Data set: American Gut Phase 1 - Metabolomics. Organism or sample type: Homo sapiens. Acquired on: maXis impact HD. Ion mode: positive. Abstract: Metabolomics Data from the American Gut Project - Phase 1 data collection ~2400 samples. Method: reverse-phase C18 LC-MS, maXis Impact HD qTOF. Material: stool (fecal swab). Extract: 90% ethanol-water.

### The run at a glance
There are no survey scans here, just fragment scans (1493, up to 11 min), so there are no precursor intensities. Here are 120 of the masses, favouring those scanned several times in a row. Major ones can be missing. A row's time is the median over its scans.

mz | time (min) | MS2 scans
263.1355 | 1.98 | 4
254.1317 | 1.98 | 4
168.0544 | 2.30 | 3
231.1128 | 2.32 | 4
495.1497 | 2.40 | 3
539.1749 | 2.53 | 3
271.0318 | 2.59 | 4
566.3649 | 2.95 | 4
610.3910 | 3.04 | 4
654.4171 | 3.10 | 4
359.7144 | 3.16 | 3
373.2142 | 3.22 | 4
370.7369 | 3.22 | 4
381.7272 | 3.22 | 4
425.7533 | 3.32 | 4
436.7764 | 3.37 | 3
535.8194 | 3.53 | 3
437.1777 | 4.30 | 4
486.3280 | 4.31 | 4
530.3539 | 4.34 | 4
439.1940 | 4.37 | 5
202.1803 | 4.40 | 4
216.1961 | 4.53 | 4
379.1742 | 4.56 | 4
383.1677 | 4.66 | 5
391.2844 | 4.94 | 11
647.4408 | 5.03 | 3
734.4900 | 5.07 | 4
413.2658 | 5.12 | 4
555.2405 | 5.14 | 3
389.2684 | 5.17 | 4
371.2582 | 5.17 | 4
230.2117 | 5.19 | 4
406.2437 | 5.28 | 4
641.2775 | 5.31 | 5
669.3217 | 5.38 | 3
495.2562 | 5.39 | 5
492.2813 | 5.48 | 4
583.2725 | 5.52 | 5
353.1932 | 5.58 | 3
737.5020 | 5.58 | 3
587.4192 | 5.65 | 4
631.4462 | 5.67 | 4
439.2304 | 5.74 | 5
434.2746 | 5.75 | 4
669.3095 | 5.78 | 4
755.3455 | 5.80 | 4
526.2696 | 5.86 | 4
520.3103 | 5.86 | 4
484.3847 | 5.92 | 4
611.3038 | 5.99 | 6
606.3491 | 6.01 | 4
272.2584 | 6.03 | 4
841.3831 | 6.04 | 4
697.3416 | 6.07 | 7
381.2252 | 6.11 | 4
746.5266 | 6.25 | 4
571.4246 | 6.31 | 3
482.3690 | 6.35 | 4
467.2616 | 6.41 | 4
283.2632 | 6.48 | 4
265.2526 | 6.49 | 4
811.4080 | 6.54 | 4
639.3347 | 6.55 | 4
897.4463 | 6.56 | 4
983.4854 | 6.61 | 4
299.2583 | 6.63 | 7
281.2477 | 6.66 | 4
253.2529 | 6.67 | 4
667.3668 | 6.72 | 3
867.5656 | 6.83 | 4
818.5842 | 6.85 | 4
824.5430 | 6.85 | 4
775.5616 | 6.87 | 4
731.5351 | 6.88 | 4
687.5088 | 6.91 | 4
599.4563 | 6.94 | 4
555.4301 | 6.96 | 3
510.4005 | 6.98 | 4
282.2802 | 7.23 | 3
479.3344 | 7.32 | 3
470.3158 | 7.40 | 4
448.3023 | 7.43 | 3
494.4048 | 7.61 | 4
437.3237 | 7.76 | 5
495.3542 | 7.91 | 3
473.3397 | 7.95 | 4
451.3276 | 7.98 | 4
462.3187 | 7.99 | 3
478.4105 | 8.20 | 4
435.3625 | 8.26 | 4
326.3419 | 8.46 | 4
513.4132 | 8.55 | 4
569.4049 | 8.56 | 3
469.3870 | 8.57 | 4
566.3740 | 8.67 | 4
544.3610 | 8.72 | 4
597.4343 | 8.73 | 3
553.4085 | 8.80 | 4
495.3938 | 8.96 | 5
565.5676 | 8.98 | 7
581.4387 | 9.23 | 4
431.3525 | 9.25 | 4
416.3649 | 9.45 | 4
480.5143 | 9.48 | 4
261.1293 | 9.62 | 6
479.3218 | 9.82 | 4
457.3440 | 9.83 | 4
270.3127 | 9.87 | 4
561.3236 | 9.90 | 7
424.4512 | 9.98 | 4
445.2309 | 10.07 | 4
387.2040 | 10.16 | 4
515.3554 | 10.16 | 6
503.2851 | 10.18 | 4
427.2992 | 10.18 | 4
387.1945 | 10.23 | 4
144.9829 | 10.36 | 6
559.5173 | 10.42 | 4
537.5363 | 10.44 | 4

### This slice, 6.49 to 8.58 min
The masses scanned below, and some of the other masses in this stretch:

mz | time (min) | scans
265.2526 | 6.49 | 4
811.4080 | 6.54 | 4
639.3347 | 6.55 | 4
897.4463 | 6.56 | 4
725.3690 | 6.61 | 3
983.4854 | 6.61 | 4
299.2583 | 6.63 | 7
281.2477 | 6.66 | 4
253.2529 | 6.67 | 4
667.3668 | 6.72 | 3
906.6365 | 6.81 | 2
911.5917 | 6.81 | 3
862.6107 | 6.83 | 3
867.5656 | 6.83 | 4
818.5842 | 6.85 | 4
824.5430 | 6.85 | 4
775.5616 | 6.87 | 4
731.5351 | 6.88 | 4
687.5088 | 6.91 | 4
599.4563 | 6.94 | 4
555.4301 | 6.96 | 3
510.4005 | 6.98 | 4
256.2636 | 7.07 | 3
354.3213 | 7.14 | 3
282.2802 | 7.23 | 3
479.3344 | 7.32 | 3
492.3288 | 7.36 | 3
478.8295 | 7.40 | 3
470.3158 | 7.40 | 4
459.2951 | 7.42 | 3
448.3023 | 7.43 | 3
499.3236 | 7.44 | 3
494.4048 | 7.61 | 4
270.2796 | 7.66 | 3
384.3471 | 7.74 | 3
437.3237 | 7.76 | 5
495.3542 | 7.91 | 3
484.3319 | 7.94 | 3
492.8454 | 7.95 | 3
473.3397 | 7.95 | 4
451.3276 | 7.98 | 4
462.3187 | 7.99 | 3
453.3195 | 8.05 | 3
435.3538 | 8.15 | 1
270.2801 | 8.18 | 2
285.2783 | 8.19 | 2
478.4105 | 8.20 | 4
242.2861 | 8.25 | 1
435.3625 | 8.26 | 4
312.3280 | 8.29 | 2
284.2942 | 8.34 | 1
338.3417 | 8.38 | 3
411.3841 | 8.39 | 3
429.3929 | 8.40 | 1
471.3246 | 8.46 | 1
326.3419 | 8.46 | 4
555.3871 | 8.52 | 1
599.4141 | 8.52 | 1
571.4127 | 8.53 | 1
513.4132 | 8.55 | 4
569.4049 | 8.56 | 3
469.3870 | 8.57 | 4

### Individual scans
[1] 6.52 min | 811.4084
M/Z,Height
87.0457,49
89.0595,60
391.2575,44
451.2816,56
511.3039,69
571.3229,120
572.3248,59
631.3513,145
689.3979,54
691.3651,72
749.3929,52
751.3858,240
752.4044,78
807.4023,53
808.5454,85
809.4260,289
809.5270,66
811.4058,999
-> Ion formula probably C39H64NaO16+.
Fragment ions:
  811.4058 C39H64NaO16+ (precursor)
  751.3858 C37H60NaO14+ (C2H4O2 lost)
  689.3979 C31H61O16+
  631.3513 C28H55O15+
  571.3229 C31H48NaO8+
  511.3039 C29H44NaO6+
  451.2816 C27H40NaO4+
  391.2575 C25H36NaO2+
  89.0595 C4H9O2+

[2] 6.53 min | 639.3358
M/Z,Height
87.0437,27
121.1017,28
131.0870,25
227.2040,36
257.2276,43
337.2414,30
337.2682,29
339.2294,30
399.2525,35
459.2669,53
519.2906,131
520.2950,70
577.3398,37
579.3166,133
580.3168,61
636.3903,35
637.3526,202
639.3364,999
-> Ion formula probably C31H52NaO12+. This scan alone may not settle the call.

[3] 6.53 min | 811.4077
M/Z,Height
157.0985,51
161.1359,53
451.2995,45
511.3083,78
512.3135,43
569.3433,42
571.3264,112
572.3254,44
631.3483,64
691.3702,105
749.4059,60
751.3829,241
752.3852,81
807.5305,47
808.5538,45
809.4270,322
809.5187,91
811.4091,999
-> Ion formula probably C39H64NaO16+.
Fragment ions:
  811.4091 C39H64NaO16+ (precursor)
  751.3829 C37H60NaO14+ (C2H4O2 lost)
  749.4059 C38H62NaO13+ (CH2O3 lost)
  691.3702 C37H55O12+
  571.3264 C31H48NaO8+
  569.3433 C32H50NaO7+
  511.3083 C24H47O11+
  451.2995 C24H44NaO6+

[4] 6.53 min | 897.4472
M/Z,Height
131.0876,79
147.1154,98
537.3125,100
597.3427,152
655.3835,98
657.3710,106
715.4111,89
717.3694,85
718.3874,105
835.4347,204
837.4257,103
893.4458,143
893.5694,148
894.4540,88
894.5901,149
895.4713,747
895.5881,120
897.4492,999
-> Ion formula probably C43H70NaO18+. This scan alone may not settle the call.

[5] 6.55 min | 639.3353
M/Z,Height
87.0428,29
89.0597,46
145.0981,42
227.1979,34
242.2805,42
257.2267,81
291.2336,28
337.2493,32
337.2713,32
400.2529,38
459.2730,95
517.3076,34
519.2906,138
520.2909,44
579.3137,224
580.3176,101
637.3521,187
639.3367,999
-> Ion formula probably C31H52NaO12+. This scan alone may not settle the call.
Fragment ions:
  639.3367 C31H52NaO12+ (precursor)
  579.3137 C29H48NaO10+ (C2H4O2 lost)
  519.2906 C27H44NaO8+
  459.2730 C25H40NaO6+
  337.2493 C22H34NaO+
  257.2267 C19H29+
  89.0597 C4H9O2+

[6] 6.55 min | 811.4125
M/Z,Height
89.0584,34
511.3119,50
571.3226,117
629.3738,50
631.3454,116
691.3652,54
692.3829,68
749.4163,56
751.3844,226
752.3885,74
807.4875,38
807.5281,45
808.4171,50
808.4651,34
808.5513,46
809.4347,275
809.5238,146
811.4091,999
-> Ion formula probably C41H63O16+. This scan alone may not settle the call.

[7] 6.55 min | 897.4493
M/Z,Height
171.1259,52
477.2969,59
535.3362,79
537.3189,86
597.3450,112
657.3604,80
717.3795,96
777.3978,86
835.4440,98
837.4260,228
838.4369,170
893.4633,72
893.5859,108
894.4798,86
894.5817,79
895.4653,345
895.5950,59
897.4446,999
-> Ion formula probably C43H70NaO18+. This scan alone may not settle the call.

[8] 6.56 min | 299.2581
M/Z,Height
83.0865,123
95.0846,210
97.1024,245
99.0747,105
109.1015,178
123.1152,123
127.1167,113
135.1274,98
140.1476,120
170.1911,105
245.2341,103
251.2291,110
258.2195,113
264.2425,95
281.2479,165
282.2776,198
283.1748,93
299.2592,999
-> Composition C18H35O3+; not identified further.

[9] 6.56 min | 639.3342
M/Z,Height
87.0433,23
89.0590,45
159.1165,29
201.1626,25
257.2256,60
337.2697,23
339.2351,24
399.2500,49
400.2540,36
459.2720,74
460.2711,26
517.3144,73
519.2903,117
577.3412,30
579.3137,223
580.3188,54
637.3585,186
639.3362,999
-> Ion formula probably C31H52NaO12+. This scan alone may not settle the call.
Fragment ions:
  639.3362 C31H52NaO12+ (precursor)
  579.3137 C29H48NaO10+ (C2H4O2 lost)
  519.2903 C27H44NaO8+
  459.2720 C25H40NaO6+
  399.2500 C23H36NaO4+
  339.2351 C16H35O7+
  337.2697 C19H38NaO3+
  257.2256 C19H29+
  201.1626 C15H21+
  159.1165 C12H15+
  89.0590 C4H9O2+
  87.0433 C4H7O2+

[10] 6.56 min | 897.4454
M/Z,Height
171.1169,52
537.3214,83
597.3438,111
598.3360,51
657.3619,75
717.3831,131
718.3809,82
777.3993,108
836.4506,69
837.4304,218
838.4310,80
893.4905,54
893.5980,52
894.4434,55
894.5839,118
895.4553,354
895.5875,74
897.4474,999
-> Ion formula probably C43H70NaO18+. This scan alone may not settle the call.
Fragment ions:
  897.4474 C43H70NaO18+ (precursor)
  837.4304 C43H65O16+
  836.4506 C42H69NaO15+•
  717.3831 C37H58NaO12+
  598.3360 C31H50O11+•
  537.3214 C24H50NaO11+
  171.1169 C13H15+

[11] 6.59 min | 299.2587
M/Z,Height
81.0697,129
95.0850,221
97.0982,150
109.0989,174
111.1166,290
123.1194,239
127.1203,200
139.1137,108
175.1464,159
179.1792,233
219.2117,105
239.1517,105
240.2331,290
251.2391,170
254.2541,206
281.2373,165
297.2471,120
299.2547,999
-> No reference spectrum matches. No formula scored well. Low-mass fragments fit 111.1166 C8H15+, 95.0850 C7H11+, 81.0697 C6H9+.

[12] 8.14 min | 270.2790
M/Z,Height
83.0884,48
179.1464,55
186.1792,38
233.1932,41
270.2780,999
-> Ion formula probably C17H36NO+.

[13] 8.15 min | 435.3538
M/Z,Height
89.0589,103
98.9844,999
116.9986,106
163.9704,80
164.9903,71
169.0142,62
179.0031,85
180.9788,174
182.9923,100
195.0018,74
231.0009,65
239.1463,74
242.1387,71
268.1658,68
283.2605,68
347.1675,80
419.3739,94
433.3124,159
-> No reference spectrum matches. No formula scored well. Low-mass fragments fit 89.0589 C4H9O2+.

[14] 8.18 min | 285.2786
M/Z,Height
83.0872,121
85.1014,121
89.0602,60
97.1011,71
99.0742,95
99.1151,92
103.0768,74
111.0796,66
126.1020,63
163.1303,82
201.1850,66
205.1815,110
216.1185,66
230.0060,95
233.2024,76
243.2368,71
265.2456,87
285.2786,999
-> Ion C18H37O2+, likely [M+H]+ of C18H36O2; structure open.

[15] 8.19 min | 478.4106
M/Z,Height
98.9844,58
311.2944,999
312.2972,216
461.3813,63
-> Composition C26H56NO6+; not identified further. Much of the strong signal is not assigned to this ion.

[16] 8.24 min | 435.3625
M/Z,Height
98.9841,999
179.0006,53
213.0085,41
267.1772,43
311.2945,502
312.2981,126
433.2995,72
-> Ion C24H52O4P+, likely [M+H]+ of C24H51O4P; structure open. This scan alone may not settle the call.
Fragment ions:
  98.9841 H4O4P+

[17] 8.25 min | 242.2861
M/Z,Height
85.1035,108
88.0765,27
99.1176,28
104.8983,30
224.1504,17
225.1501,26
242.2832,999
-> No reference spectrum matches. No formula scored well. Low-mass fragments fit 99.1176 C7H15+.

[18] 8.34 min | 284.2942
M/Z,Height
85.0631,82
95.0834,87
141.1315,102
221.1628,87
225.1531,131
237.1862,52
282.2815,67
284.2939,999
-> Ion formula probably C18H38NO+.

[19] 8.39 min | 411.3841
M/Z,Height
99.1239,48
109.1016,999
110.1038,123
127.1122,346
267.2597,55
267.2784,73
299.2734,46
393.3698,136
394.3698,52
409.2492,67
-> Ion C26H51O3+, likely [M+H]+ of C26H50O3; structure open. This scan alone may not settle the call.
Candidates for C26H50O3 [M+H]+, with the chance of each:
  14% 4-(oxolan-2-yl)butan-2-yl octadecanoate, CCCCCCCCCCCCCCCCCC(=O)OC(C)CCC1CCCO1
  86% other
Fragment ions:
  393.3698 C26H49O2+ (H2O lost)
  127.1122 C8H15O+
  109.1016 C8H13+

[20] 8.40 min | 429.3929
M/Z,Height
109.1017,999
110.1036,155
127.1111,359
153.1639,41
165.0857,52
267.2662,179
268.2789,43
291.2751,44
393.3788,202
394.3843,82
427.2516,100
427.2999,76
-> Composition C26H53O4+; not identified further. This scan alone may not settle the call.
Fragment ions:
  267.2662 C18H35O+
  153.1639 C11H21+
  127.1111 C8H15O+
  109.1017 C8H13+

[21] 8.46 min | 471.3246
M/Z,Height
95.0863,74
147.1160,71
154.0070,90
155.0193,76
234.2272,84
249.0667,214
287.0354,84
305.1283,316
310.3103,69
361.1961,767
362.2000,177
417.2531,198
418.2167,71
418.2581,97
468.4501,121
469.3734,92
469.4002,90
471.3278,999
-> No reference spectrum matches. No formula scored well. Low-mass fragments fit 147.1160 C11H15+, 95.0863 C7H11+.

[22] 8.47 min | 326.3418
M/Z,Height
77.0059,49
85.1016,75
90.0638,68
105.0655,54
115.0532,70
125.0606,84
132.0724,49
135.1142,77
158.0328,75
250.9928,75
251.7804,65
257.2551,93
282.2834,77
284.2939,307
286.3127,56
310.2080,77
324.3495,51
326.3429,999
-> Ion formula probably C21H44NO+.

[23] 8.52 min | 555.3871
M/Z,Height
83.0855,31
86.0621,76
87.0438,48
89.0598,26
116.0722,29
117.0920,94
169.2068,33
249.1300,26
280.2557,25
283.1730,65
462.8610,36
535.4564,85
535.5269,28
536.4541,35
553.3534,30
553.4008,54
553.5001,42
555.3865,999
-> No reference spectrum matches. No formula scored well. Low-mass fragments fit 89.0598 C4H9O2+, 87.0438 C4H7O2+, 83.0855 C6H11+. Possible markers: 89.0598 (polyethylene glycol unit).

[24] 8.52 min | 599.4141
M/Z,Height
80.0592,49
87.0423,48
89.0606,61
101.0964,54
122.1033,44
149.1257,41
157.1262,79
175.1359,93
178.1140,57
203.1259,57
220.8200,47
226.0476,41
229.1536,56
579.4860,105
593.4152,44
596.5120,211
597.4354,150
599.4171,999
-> Ion formula probably C33H59O9+. This scan alone may not settle the call.

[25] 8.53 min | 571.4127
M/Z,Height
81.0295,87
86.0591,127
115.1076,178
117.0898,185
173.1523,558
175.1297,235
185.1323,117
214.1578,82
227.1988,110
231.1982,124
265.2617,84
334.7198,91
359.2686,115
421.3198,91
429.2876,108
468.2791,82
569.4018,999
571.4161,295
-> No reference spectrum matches. No formula scored well. Low-mass fragments fit 86.0591 C4H8NO+.

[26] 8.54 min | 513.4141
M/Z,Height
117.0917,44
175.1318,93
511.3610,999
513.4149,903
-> Ion formula probably C28H58NaO6+. This ion alone may not settle the call.

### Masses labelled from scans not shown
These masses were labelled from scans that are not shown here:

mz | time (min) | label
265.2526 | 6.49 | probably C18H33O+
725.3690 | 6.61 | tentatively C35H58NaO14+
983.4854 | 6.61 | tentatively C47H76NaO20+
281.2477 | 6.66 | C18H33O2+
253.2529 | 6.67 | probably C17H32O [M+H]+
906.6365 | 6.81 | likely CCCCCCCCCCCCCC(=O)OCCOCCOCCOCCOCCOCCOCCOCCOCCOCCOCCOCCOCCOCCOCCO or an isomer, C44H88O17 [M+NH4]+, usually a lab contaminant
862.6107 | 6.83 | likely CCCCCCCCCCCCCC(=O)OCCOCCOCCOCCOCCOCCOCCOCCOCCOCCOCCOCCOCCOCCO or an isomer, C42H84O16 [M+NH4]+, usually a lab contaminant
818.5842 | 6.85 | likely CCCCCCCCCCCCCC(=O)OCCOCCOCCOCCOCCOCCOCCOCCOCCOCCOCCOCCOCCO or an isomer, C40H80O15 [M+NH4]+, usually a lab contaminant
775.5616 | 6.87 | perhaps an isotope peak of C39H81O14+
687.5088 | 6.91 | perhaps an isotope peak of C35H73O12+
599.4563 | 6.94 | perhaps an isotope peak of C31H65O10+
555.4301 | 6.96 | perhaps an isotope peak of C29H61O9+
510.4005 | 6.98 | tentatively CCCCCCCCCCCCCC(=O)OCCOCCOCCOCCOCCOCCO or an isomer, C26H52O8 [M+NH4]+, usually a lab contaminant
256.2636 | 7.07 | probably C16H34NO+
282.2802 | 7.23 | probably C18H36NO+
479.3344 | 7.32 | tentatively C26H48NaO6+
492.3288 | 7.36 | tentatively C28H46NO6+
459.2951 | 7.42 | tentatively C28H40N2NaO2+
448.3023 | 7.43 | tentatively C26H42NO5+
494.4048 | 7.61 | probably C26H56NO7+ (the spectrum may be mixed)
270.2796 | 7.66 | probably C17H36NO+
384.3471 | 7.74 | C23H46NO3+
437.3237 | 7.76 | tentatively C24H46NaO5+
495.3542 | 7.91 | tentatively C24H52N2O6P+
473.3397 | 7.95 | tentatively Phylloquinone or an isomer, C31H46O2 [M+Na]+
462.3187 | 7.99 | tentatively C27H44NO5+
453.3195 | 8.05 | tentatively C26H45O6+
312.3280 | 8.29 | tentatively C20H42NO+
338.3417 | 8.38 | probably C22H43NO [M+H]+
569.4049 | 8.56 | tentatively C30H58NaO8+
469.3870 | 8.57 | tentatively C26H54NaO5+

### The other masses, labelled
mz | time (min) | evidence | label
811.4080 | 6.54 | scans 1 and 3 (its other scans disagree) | tentatively C39H64NaO16+
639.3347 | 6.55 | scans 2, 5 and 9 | tentatively C31H52NaO12+
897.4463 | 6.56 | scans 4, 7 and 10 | tentatively C43H70NaO18+
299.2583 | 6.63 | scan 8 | probably C18H35O3+
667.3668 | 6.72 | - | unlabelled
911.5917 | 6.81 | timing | probably [M+Na]+ of the molecule that gives 906.6365 (C44H88O17), usually a lab contaminant
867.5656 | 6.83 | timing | probably [M+Na]+ of the molecule that gives 862.6107 (C42H84O16), usually a lab contaminant
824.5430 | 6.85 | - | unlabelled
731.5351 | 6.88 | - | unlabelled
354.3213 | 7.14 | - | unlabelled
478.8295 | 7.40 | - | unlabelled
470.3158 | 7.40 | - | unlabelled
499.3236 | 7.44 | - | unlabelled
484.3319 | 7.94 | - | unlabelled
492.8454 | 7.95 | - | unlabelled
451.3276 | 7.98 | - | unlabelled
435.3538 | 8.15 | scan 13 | unlabelled
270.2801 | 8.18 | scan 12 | tentatively C17H36NO+
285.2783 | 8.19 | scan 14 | probably C18H36O2 [M+H]+
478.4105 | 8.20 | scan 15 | probably C26H56NO6+ (the spectrum may be mixed)
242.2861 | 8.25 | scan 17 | unlabelled
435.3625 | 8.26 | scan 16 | probably C24H51O4P [M+H]+
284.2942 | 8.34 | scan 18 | tentatively C18H38NO+
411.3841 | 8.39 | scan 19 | probably C26H50O3 [M+H]+
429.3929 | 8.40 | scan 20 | probably C26H53O4+
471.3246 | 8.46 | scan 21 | unlabelled
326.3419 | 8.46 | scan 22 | tentatively C21H44NO+
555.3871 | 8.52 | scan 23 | unlabelled
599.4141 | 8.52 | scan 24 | tentatively C33H59O9+
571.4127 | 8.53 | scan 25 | unlabelled
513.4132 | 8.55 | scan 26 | tentatively C28H58NaO6+

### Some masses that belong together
- At 6.81 min, 2 masses probably come from one molecule, likely CCCCCCCCCCCCCC(=O)OCCOCCOCCOCCOCCOCCOCCOCCOCCOCCOCCOCCOCCOCCOCCO or an isomer (C44H88O17), usually a lab contaminant: 906.6365 [M+NH4]+ and 911.5917 [M+Na]+.
- At 6.83 min, 2 masses probably come from one molecule, likely CCCCCCCCCCCCCC(=O)OCCOCCOCCOCCOCCOCCOCCOCCOCCOCCOCCOCCOCCOCCO or an isomer (C42H84O16), usually a lab contaminant: 862.6107 [M+NH4]+ and 867.5656 [M+Na]+.